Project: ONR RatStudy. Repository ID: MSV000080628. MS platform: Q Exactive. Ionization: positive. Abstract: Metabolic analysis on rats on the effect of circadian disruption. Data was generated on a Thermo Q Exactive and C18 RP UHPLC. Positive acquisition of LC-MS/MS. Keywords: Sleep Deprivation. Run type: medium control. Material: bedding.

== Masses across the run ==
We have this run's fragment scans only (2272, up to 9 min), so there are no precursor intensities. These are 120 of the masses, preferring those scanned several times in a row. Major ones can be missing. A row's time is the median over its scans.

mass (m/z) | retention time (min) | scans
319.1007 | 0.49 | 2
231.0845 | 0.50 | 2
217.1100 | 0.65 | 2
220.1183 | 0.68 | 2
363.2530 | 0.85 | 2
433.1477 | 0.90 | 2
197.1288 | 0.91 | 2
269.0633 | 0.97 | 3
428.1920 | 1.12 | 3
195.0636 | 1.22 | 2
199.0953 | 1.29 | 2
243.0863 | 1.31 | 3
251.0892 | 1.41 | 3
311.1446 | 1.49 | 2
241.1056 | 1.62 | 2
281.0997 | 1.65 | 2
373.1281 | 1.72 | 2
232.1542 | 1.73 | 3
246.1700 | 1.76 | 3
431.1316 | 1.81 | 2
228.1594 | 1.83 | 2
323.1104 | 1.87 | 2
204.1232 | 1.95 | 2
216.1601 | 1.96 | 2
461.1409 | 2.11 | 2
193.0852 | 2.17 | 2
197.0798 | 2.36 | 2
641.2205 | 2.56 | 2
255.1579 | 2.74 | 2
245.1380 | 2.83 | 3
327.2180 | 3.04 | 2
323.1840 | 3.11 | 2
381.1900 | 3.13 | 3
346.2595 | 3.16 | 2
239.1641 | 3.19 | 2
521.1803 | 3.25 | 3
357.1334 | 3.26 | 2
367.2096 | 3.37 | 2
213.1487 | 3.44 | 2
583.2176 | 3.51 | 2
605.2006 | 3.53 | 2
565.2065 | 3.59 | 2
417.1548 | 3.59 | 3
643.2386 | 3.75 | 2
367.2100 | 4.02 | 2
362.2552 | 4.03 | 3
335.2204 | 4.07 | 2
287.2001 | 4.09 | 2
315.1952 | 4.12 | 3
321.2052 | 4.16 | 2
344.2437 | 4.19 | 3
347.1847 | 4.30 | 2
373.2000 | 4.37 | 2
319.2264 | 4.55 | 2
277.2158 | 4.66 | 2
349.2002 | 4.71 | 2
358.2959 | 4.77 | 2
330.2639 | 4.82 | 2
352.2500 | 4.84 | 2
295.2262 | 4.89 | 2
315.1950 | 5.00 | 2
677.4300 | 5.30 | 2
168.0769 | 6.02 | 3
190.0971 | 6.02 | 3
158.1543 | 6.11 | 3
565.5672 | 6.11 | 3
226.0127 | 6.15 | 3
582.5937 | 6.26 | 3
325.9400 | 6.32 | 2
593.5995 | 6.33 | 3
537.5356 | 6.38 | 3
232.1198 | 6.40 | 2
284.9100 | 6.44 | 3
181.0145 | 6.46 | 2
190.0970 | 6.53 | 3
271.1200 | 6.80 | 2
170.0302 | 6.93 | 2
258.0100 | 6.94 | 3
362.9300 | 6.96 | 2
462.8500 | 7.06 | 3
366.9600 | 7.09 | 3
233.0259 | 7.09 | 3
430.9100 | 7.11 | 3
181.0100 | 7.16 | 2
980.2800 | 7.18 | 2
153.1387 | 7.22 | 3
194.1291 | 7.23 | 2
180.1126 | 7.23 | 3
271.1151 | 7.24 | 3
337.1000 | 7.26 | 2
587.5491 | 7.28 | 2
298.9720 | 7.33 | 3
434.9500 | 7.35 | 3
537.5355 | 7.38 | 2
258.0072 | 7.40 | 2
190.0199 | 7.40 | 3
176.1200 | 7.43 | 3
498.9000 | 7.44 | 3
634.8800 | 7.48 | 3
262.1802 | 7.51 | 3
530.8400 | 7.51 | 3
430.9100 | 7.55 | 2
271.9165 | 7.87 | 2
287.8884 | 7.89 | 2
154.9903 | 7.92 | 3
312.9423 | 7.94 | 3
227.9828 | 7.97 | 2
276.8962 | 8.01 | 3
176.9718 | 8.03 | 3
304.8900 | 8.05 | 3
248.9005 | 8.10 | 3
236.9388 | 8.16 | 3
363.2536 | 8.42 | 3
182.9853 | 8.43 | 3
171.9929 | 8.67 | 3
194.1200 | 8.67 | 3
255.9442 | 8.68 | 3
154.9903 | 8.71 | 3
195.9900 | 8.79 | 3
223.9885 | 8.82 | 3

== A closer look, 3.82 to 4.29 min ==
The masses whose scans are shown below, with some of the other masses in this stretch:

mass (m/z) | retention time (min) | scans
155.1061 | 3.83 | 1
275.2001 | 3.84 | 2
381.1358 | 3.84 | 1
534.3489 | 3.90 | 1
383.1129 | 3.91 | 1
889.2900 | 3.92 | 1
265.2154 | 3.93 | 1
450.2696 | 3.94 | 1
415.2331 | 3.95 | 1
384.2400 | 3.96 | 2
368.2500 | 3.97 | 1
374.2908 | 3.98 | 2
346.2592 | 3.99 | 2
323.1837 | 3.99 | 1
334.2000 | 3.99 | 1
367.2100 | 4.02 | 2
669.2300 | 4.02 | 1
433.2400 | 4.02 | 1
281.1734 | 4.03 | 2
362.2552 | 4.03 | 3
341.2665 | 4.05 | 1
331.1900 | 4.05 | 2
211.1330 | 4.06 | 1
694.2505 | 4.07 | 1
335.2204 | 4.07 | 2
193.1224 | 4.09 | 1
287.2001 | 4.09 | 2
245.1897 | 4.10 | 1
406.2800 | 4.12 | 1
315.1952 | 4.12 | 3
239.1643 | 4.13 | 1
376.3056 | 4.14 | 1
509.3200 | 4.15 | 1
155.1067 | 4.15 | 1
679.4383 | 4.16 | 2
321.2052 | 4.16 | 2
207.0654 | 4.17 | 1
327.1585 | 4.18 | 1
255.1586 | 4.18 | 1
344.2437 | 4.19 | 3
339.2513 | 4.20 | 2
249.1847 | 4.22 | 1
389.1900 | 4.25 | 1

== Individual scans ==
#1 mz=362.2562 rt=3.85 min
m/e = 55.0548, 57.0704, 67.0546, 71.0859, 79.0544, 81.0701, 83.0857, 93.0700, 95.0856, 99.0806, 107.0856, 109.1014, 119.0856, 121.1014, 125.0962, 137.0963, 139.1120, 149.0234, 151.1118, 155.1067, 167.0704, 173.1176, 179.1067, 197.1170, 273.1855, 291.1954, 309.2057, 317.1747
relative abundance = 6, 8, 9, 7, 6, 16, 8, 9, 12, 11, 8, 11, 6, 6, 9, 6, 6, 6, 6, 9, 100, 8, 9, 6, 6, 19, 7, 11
Tentative composition C18H36NO6+. This scan alone may not settle the call. Confidence 0.53.
Assigned peaks:
55.0548 C4H7+
57.0704 C4H9+
67.0546 C5H7+
71.0859 C5H11+
79.0544 C6H7+
81.0701 C6H9+
83.0857 C6H11+
93.0700 C7H9+
95.0856 C7H11+
99.0806 C6H11O+
107.0856 C8H11+
109.1014 C8H13+
119.0856 C9H11+
121.1014 C9H13+
125.0962 C8H13O+
137.0963 C9H13O+
139.1120 C9H15O+
149.0234 C8H5O3+
151.1118 C10H15O+
155.1067 C9H15O2+
167.0704 C9H11O3+
173.1176 C9H17O3+ loss of C9H19NO3
179.1067 C11H15O2+
197.1170 C11H17O3+
273.1855 C18H25O2+
291.1954 C18H27O3+
309.2057 C18H29O4+ loss of 2 H2O + NH3

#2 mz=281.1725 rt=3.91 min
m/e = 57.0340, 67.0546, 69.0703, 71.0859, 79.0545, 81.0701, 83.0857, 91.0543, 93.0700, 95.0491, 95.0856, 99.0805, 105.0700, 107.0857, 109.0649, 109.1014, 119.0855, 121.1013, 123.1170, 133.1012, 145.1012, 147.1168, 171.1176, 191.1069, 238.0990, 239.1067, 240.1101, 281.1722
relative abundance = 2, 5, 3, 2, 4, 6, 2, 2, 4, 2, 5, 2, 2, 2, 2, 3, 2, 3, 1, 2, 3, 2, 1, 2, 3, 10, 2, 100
By mass alone: 123.1170 C9H15+, 109.1014 C8H13+, 95.0856 C7H11+, 83.0857 C6H11+, 81.0701 C6H9+, 79.0545 C6H7+, 71.0859 C5H11+, 69.0703 C5H9+, 67.0546 C5H7+, 57.0340 C3H5O+.

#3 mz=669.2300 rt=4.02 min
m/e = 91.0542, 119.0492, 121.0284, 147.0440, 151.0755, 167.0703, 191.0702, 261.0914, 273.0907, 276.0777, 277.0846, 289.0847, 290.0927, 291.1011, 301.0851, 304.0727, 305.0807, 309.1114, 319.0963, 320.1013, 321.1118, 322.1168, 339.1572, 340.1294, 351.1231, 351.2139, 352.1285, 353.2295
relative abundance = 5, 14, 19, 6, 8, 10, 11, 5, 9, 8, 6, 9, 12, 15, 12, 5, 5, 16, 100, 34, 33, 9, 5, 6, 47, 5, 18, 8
Tentative composition C38H37O11+. Confidence 0.67.
Assigned peaks:
91.0542 C7H7+
119.0492 C8H7O+
121.0284 C7H5O2+
147.0440 C9H7O2+
151.0755 C9H11O2+
167.0703 C9H11O3+
191.0702 C11H11O3+
261.0914 C18H13O2+
273.0907 C19H13O2+
277.0846 C18H13O3+
289.0847 C19H13O3+
290.0927 C19H14O3+•
291.1011 C19H15O3+
301.0851 C20H13O3+
305.0807 C19H13O4+
309.1114 C19H17O4+
319.0963 C20H15O4+
321.1118 C20H17O4+
339.1572 C21H23O4+
351.1231 C21H19O5+

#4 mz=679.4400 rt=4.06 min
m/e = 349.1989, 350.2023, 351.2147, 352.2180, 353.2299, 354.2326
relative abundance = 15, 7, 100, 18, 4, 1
Tentative formulas, best first: C36H64NaO10+ 0.20.

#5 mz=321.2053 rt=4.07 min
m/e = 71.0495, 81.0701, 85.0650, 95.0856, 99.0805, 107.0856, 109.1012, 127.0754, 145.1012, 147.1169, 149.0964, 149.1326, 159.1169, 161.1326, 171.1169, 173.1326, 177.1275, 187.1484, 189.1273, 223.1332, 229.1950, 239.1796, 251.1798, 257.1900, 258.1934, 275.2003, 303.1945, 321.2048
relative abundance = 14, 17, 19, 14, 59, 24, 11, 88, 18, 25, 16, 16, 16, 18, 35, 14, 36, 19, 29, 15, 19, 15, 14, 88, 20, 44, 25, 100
Composition C19H29O4+; not identified further. Confidence 0.99.
Assigned peaks:
71.0495 C4H7O+
81.0701 C6H9+
85.0650 C5H9O+
95.0856 C7H11+
99.0805 C6H11O+
107.0856 C8H11+
109.1012 C8H13+
127.0754 C7H11O2+ loss of C12H18O2
145.1012 C11H13+ loss of C8H16O4
147.1169 C11H15+ loss of C8H14O4
149.0964 C10H13O+ loss of C9H16O3
149.1326 C11H17+ loss of C8H12O4
159.1169 C12H15+ loss of C7H14O4
161.1326 C12H17+ loss of C7H12O4
171.1169 C13H15+ loss of C6H14O4
173.1326 C13H17+ loss of C6H12O4
177.1275 C12H17O+ loss of C7H12O3
187.1484 C14H19+ loss of C5H10O4
189.1273 C13H17O+ loss of C6H12O3
223.1332 C13H19O3+ loss of C6H10O
229.1950 C17H25+ loss of C2H4O4
239.1796 C18H23+
257.1900 C18H25O+ loss of CH2O2 + H2O
275.2003 C18H27O2+ loss of CH2O2
303.1945 C19H27O3+ loss of H2O
321.2048 C19H29O4+ (precursor)

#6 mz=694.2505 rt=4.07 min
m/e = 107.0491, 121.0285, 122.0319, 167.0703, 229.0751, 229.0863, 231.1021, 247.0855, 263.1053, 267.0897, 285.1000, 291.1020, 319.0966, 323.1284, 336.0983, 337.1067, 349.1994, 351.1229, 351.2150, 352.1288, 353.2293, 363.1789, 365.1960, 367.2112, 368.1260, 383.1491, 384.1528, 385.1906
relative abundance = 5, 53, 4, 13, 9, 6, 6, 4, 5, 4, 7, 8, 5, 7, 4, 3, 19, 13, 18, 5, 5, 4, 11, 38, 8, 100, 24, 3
C36H40NO13+; most likely C36H36O13 as [M+NH4]+. No structure assigned. Confidence 0.89.
Assigned peaks:
107.0491 C7H7O+
121.0285 C7H5O2+
167.0703 C9H11O3+
229.0863 C14H13O3+
231.1021 C14H15O3+
263.1053 C18H15O2+
291.1020 C19H15O3+
319.0966 C20H15O4+
323.1284 C20H19O4+
349.1994 C20H29O5+
351.1229 C21H19O5+
351.2150 C20H31O5+
365.1960 C20H29O6+
367.2112 C20H31O6+
383.1491 C22H23O6+

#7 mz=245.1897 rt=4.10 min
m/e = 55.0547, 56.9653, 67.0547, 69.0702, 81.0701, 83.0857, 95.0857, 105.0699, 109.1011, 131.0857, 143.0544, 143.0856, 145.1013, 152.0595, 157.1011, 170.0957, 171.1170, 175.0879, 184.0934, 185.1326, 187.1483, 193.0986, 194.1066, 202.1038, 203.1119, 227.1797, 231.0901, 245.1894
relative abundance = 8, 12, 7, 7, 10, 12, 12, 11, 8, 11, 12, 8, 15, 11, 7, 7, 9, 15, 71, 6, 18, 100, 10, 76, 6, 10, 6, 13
C17H25O+; most likely C17H24O as [M+H]+. No structure assigned. Much of the strong signal is not assigned to this ion.

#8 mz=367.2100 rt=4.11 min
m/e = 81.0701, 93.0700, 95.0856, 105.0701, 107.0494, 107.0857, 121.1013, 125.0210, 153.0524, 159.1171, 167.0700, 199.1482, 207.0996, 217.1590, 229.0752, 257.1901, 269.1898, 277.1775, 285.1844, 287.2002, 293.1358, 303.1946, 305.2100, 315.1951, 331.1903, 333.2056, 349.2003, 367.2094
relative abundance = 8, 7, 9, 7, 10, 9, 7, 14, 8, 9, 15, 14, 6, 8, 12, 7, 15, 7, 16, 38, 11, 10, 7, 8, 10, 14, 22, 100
Tentative composition C20H31O6+. Confidence 0.90.
Assigned peaks:
81.0701 C6H9+
93.0700 C7H9+
95.0856 C7H11+
105.0701 C8H9+
107.0494 C7H7O+
107.0857 C8H11+
121.1013 C9H13+
159.1171 C12H15+
167.0700 C9H11O3+
199.1482 C15H19+ loss of C5H12O6
217.1590 C15H21O+ loss of C5H10O5
257.1901 C18H25O+ loss of C2H6O5
269.1898 C19H25O+
285.1844 C19H25O2+
287.2002 C19H27O2+ loss of CH4O4
303.1946 C19H27O3+ loss of CH2O2 + H2O
305.2100 C19H29O3+ loss of CH2O3
331.1903 C20H27O4+ loss of 2 H2O
349.2003 C20H29O5+ loss of H2O
367.2094 C20H31O6+ (precursor)

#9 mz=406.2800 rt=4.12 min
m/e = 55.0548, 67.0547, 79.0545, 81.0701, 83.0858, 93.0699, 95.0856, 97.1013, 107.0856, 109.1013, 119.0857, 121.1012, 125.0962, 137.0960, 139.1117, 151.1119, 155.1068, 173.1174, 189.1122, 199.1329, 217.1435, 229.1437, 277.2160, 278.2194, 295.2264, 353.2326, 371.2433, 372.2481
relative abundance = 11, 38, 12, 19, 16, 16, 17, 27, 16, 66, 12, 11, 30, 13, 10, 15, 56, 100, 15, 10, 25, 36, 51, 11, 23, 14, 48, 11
Tentative composition C20H40NO7+. The call may need more than this one scan. Confidence 0.56.
Assigned peaks:
55.0548 C4H7+
67.0547 C5H7+
79.0545 C6H7+
81.0701 C6H9+
83.0858 C6H11+
93.0699 C7H9+
95.0856 C7H11+
97.1013 C7H13+
107.0856 C8H11+
109.1013 C8H13+
119.0857 C9H11+
121.1012 C9H13+
125.0962 C8H13O+
137.0960 C9H13O+
139.1117 C9H15O+
151.1119 C10H15O+
155.1068 C9H15O2+
173.1174 C9H17O3+
189.1122 C9H17O4+
199.1329 C11H19O3+
217.1435 C11H21O4+ loss of C9H19NO3
229.1437 C12H21O4+ loss of C8H19NO3
277.2160 C18H29O2+
295.2264 C18H31O3+
353.2326 C20H33O5+ loss of 2 H2O + NH3
371.2433 C20H35O6+ loss of H2O + NH3

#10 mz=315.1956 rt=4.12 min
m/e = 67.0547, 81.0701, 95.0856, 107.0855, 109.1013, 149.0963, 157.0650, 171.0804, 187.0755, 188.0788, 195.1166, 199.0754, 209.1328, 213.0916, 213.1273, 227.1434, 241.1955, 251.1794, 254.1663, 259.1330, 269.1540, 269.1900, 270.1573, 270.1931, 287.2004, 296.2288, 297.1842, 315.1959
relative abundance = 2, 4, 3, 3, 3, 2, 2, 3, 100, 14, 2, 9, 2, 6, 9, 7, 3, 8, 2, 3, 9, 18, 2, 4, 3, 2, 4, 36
Composition C20H27O3+; not identified further. Confidence 0.99.
Assigned peaks:
187.0755 C12H11O2+ loss of C8H16O
199.0754 C13H11O2+ loss of C7H16O
213.0916 C14H13O2+ loss of C6H14O
213.1273 C15H17O+ loss of C5H10O2
227.1434 C16H19O+ loss of C4H8O2
251.1794 C19H23+ loss of CH2O2 + H2O
269.1540 C18H21O2+ loss of C2H6O
269.1900 C19H25O+ loss of CH2O2
315.1959 C20H27O3+ (precursor)

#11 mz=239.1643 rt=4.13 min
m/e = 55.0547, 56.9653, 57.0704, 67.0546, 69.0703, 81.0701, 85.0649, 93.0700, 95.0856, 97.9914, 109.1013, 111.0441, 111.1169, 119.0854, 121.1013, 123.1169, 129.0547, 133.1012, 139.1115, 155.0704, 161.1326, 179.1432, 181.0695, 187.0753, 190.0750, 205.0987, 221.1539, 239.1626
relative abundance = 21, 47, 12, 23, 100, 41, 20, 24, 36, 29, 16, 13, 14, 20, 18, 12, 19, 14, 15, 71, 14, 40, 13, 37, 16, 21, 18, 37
Composition C14H23O3+; not identified further. Confidence 1.00.
Assigned peaks:
55.0547 C4H7+ loss of C10H16O3
57.0704 C4H9+ loss of C10H14O3
67.0546 C5H7+ loss of C9H16O3
69.0703 C5H9+ loss of C9H14O3
81.0701 C6H9+ loss of C8H14O3
85.0649 C5H9O+ loss of C9H14O2
93.0700 C7H9+ loss of C7H14O3
95.0856 C7H11+ loss of C7H12O3
109.1013 C8H13+ loss of C6H10O3
111.0441 C6H7O2+ loss of C8H16O
111.1169 C8H15+ loss of C6H8O3
119.0854 C9H11+ loss of C5H12O3
121.1013 C9H13+ loss of C5H10O3
123.1169 C9H15+ loss of C5H8O3
129.0547 C6H9O3+ loss of C8H14
133.1012 C10H13+ loss of C4H10O3
139.1115 C9H15O+ loss of C5H8O2
155.0704 C8H11O3+ loss of C6H12
161.1326 C12H17+ loss of C2H6O3
179.1432 C12H19O+ loss of C2H4O2
221.1539 C14H21O2+ loss of H2O
239.1626 C14H23O3+ (precursor)

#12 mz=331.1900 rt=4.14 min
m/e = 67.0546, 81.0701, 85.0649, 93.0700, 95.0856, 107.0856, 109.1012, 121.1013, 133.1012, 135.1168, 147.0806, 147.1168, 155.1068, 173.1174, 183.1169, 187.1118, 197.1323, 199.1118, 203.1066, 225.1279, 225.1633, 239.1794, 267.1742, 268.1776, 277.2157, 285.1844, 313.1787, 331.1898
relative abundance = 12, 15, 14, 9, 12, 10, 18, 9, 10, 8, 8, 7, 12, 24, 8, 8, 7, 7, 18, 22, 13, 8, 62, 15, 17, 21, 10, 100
Composition C20H27O4+; not identified further. Confidence 1.00.
Assigned peaks:
67.0546 C5H7+
81.0701 C6H9+
85.0649 C5H9O+
93.0700 C7H9+
95.0856 C7H11+
107.0856 C8H11+
109.1012 C8H13+
121.1013 C9H13+
133.1012 C10H13+ loss of C10H14O4
135.1168 C10H15+ loss of C10H12O4
147.0806 C10H11O+ loss of C10H16O3
147.1168 C11H15+ loss of C9H12O4
155.1068 C9H15O2+ loss of C11H12O2
173.1174 C9H17O3+ loss of C11H10O
183.1169 C14H15+ loss of C6H12O4
187.1118 C13H15O+ loss of C7H12O3
197.1323 C15H17+ loss of C5H10O4
199.1118 C14H15O+ loss of C6H12O3
203.1066 C13H15O2+ loss of C7H12O2
225.1279 C16H17O+ loss of C4H10O3
225.1633 C17H21+ loss of C3H6O4
239.1794 C18H23+ loss of C2H4O4
267.1742 C19H23O+ loss of CH2O2 + H2O
285.1844 C19H25O2+ loss of CH2O2
313.1787 C20H25O3+ loss of H2O
331.1898 C20H27O4+ (precursor)

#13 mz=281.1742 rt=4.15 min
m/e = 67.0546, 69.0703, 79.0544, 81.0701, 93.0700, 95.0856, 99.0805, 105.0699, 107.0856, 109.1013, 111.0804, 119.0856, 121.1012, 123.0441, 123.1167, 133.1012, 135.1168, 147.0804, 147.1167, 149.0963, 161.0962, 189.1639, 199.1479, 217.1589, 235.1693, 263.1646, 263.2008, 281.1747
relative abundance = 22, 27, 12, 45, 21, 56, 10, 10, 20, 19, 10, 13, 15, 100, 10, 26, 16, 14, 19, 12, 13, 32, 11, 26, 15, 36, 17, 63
Composition C16H25O4+; not identified further. This ion alone may not settle the call. Confidence 0.94.
Assigned peaks:
67.0546 C5H7+
69.0703 C5H9+
79.0544 C6H7+
81.0701 C6H9+
93.0700 C7H9+ loss of C9H16O4
95.0856 C7H11+ loss of C9H14O4
99.0805 C6H11O+ loss of C10H14O3
105.0699 C8H9+ loss of C8H16O4
107.0856 C8H11+ loss of C8H14O4
109.1013 C8H13+ loss of C8H12O4
111.0804 C7H11O+ loss of C9H14O3
119.0856 C9H11+ loss of C7H14O4
121.1012 C9H13+ loss of C7H12O4
123.0441 C7H7O2+ loss of C9H18O2
123.1167 C9H15+ loss of C7H10O4
133.1012 C10H13+ loss of C6H12O4
135.1168 C10H15+ loss of C6H10O4
147.0804 C10H11O+ loss of C6H14O3
147.1167 C11H15+ loss of C5H10O4
149.0963 C10H13O+ loss of C6H12O3
161.0962 C11H13O+ loss of C5H12O3
189.1639 C14H21+ loss of C2H4O4
199.1479 C15H19+
217.1589 C15H21O+ loss of CH2O2 + H2O
235.1693 C15H23O2+ loss of CH2O2
263.1646 C16H23O3+ loss of H2O
281.1747 C16H25O4+ (precursor)

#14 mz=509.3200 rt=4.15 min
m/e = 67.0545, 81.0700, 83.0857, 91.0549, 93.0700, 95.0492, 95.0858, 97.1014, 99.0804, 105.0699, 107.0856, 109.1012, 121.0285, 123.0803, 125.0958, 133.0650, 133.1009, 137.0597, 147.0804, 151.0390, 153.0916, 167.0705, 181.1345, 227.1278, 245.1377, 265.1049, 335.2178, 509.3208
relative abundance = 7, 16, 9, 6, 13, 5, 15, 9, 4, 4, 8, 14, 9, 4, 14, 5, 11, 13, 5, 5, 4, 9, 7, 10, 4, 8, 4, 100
Tentative composition C30H46NaO5+. This ion alone may not settle the call. Confidence 0.50.
Assigned peaks:
67.0545 C5H7+
81.0700 C6H9+
83.0857 C6H11+
91.0549 C7H7+
93.0700 C7H9+
95.0492 C6H7O+
95.0858 C7H11+
97.1014 C7H13+
99.0804 C6H11O+
105.0699 C8H9+
107.0856 C8H11+
109.1012 C8H13+
121.0285 C7H5O2+
123.0803 C8H11O+
125.0958 C8H13O+
133.0650 C9H9O+
133.1009 C10H13+
137.0597 C8H9O2+
147.0804 C10H11O+
151.0390 C8H7O3+
153.0916 C9H13O2+
167.0705 C9H11O3+
227.1278 C12H19O4+
265.1049 C12H18NaO5+
335.2178 C18H32NaO4+ loss of C12H14O
509.3208 C30H46NaO5+ (precursor)

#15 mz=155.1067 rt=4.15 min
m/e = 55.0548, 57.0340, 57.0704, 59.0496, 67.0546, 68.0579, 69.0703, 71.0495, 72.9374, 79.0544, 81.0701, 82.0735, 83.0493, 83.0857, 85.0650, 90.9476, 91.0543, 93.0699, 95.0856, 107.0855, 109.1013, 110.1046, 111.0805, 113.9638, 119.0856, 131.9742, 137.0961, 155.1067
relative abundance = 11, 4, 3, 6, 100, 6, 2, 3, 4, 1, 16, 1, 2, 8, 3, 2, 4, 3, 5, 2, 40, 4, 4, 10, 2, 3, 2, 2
Composition C9H15O2+; not identified further. Confidence 1.00.
Assigned peaks:
55.0548 C4H7+ loss of C5H8O2
59.0496 C3H7O+ loss of C6H8O
67.0546 C5H7+ loss of C4H8O2
81.0701 C6H9+ loss of C3H6O2
83.0857 C6H11+ loss of C3H4O2
91.0543 C7H7+
95.0856 C7H11+ loss of C2H4O2
109.1013 C8H13+ loss of CH2O2
155.1067 C9H15O2+ (precursor)

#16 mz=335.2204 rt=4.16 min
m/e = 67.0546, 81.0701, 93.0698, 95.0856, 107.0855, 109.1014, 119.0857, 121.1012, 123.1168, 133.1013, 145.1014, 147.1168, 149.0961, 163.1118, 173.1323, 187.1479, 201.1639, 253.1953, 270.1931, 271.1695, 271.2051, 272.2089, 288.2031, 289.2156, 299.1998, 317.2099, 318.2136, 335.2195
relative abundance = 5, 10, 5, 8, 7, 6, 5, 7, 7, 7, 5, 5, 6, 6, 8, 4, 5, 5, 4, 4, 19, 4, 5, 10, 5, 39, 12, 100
C20H31O4+; most likely C20H30O4 as [M+H]+. No structure assigned. Confidence 0.84.
Assigned peaks:
67.0546 C5H7+
81.0701 C6H9+
93.0698 C7H9+
95.0856 C7H11+
107.0855 C8H11+
109.1014 C8H13+
119.0857 C9H11+
121.1012 C9H13+
123.1168 C9H15+
133.1013 C10H13+
145.1014 C11H13+ loss of C9H18O4
147.1168 C11H15+ loss of C9H16O4
149.0961 C10H13O+ loss of C10H18O3
163.1118 C11H15O+ loss of C9H16O3
173.1323 C13H17+ loss of C7H14O4
187.1479 C14H19+ loss of C6H12O4
201.1639 C15H21+ loss of C5H10O4
253.1953 C19H25+
271.1695 C18H23O2+
271.2051 C19H27O+ loss of CH2O2 + H2O
289.2156 C19H29O2+ loss of CH2O2
299.1998 C20H27O2+ loss of 2 H2O
317.2099 C20H29O3+ loss of H2O
335.2195 C20H31O4+ (precursor)
Candidates for C20H30O4 [M+H]+, with the chance of each:
16% C=CC1(C)CC(O)C2(CCC3C(C)(C(=O)O)CCCC3(C)C2=O)C1
9% CC1(C(=O)O)CCCC2(C)C3CCC4CC3(CCC12)CC4C(=O)O
9% Agathic acid, C=C1CCC2C(C)(C(=O)O)CCCC2(C)C1CCC(C)=CC(=O)O
4% 9,13-Epidioxy-8(14)-abieten-18-oic acid, CC(C)C12C=C3CCC4C(C)(C(=O)O)CCCC4(C)C3(CC1)OO2
3% CC1(O)C(=O)C23CCC4C(C)(C(=O)O)CCCC4(C)C2CCC1C3
59% something else

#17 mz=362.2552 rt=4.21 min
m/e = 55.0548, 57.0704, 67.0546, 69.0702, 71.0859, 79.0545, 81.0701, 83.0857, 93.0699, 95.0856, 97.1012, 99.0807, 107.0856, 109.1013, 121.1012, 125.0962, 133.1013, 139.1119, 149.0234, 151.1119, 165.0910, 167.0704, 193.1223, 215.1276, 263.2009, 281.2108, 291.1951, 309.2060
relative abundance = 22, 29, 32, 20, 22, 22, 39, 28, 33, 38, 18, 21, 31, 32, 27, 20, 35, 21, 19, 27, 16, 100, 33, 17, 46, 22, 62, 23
C18H36NO6+; most likely C18H32O6 as [M+NH4]+. No structure assigned. This scan alone may not settle the call. Confidence 0.83.
Assigned peaks:
55.0548 C4H7+
57.0704 C4H9+
67.0546 C5H7+
69.0702 C5H9+
71.0859 C5H11+
79.0545 C6H7+
81.0701 C6H9+
83.0857 C6H11+
93.0699 C7H9+
95.0856 C7H11+
97.1012 C7H13+
99.0807 C6H11O+
107.0856 C8H11+
109.1013 C8H13+
121.1012 C9H13+
125.0962 C8H13O+
133.1013 C10H13+
139.1119 C9H15O+
149.0234 C8H5O3+
151.1119 C10H15O+
165.0910 C10H13O2+
167.0704 C9H11O3+
193.1223 C12H17O2+
215.1276 C11H19O4+ loss of C7H17NO2
263.2009 C17H27O2+
281.2108 C17H29O3+
291.1951 C18H27O3+
309.2060 C18H29O4+ loss of 2 H2O + NH3

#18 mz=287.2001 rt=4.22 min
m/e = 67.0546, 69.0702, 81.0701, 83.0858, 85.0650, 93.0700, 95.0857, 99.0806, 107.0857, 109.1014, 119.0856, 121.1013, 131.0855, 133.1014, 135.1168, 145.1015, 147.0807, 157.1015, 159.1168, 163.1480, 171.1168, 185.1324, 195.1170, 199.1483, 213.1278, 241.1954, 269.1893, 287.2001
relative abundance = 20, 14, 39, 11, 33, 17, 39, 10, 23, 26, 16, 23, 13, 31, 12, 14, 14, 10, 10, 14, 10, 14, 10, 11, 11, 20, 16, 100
Composition C19H27O2+; not identified further. Confidence 1.00.
Assigned peaks:
67.0546 C5H7+
69.0702 C5H9+
81.0701 C6H9+
83.0858 C6H11+
85.0650 C5H9O+
93.0700 C7H9+ loss of C12H18O2
95.0857 C7H11+ loss of C12H16O2
99.0806 C6H11O+ loss of C13H16O
107.0857 C8H11+ loss of C11H16O2
109.1014 C8H13+ loss of C11H14O2
119.0856 C9H11+ loss of C10H16O2
121.1013 C9H13+ loss of C10H14O2
131.0855 C10H11+ loss of C9H16O2
133.1014 C10H13+ loss of C9H14O2
135.1168 C10H15+ loss of C9H12O2
145.1015 C11H13+ loss of C8H14O2
147.0807 C10H11O+ loss of C9H16O
157.1015 C12H13+ loss of C7H14O2
159.1168 C12H15+ loss of C7H12O2
163.1480 C12H19+ loss of C7H8O2
171.1168 C13H15+ loss of C6H12O2
185.1324 C14H17+ loss of C5H10O2
199.1483 C15H19+ loss of C4H8O2
213.1278 C15H17O+ loss of C4H10O
241.1954 C18H25+ loss of CH2O2
269.1893 C19H25O+ loss of H2O
287.2001 C19H27O2+ (precursor)

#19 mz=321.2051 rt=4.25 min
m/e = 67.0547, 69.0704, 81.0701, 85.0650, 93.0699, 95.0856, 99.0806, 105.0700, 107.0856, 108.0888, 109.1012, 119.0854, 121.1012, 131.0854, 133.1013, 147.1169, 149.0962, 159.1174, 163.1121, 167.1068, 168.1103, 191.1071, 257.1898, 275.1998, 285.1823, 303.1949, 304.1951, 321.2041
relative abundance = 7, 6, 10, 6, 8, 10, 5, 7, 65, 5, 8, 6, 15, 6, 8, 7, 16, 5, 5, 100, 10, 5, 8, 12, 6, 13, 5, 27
Composition C19H29O4+; not identified further. Confidence 0.99.
Assigned peaks:
67.0547 C5H7+
69.0704 C5H9+
81.0701 C6H9+
85.0650 C5H9O+
93.0699 C7H9+
95.0856 C7H11+
99.0806 C6H11O+
105.0700 C8H9+
107.0856 C8H11+
109.1012 C8H13+
119.0854 C9H11+
121.1012 C9H13+
131.0854 C10H11+ loss of C9H18O4
133.1013 C10H13+ loss of C9H16O4
147.1169 C11H15+ loss of C8H14O4
149.0962 C10H13O+ loss of C9H16O3
159.1174 C12H15+ loss of C7H14O4
163.1121 C11H15O+ loss of C8H14O3
167.1068 C10H15O2+ loss of C9H14O2
191.1071 C12H15O2+ loss of C7H14O2
257.1898 C18H25O+ loss of CH2O2 + H2O
275.1998 C18H27O2+ loss of CH2O2
303.1949 C19H27O3+ loss of H2O
321.2041 C19H29O4+ (precursor)

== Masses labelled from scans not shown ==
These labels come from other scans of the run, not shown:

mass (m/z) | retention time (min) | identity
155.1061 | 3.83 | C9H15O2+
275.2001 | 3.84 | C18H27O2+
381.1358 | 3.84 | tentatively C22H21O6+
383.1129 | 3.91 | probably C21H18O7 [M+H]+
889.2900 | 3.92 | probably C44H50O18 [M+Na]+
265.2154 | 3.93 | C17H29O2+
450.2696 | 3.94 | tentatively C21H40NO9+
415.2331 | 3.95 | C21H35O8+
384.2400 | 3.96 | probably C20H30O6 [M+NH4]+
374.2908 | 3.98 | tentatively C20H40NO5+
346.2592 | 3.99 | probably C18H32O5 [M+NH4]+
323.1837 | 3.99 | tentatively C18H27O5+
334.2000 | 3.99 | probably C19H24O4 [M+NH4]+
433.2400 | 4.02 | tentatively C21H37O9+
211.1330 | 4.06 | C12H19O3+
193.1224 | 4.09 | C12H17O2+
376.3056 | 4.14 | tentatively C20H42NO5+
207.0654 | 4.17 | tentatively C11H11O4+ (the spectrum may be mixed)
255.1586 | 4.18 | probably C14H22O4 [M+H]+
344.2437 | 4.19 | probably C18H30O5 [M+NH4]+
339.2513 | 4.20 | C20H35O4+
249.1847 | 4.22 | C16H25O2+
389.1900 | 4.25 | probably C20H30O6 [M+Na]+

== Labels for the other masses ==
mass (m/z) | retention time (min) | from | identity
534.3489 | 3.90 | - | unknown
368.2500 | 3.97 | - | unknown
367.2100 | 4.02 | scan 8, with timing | tentatively C20H31O6+, though it may just be [M+Na]+ of the molecule that gives 362.2552 (C18H32O6)
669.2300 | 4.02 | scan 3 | tentatively C38H37O11+
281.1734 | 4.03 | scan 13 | probably C16H25O4+
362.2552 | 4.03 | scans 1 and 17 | probably C18H32O6 [M+NH4]+
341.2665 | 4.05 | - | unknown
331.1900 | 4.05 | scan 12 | C20H27O4+
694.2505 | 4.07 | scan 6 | probably C36H36O13 [M+NH4]+
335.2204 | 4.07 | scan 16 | probably C20H30O4 [M+H]+
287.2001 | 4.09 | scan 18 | C19H27O2+
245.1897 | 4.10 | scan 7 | probably C17H24O [M+H]+ (the spectrum may be mixed)
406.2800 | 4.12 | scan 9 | tentatively C20H40NO7+
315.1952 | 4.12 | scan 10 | C20H27O3+
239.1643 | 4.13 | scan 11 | C14H23O3+
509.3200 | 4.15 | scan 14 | tentatively C30H46NaO5+
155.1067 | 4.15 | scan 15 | C9H15O2+
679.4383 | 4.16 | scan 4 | unknown
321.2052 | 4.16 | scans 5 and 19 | C19H29O4+
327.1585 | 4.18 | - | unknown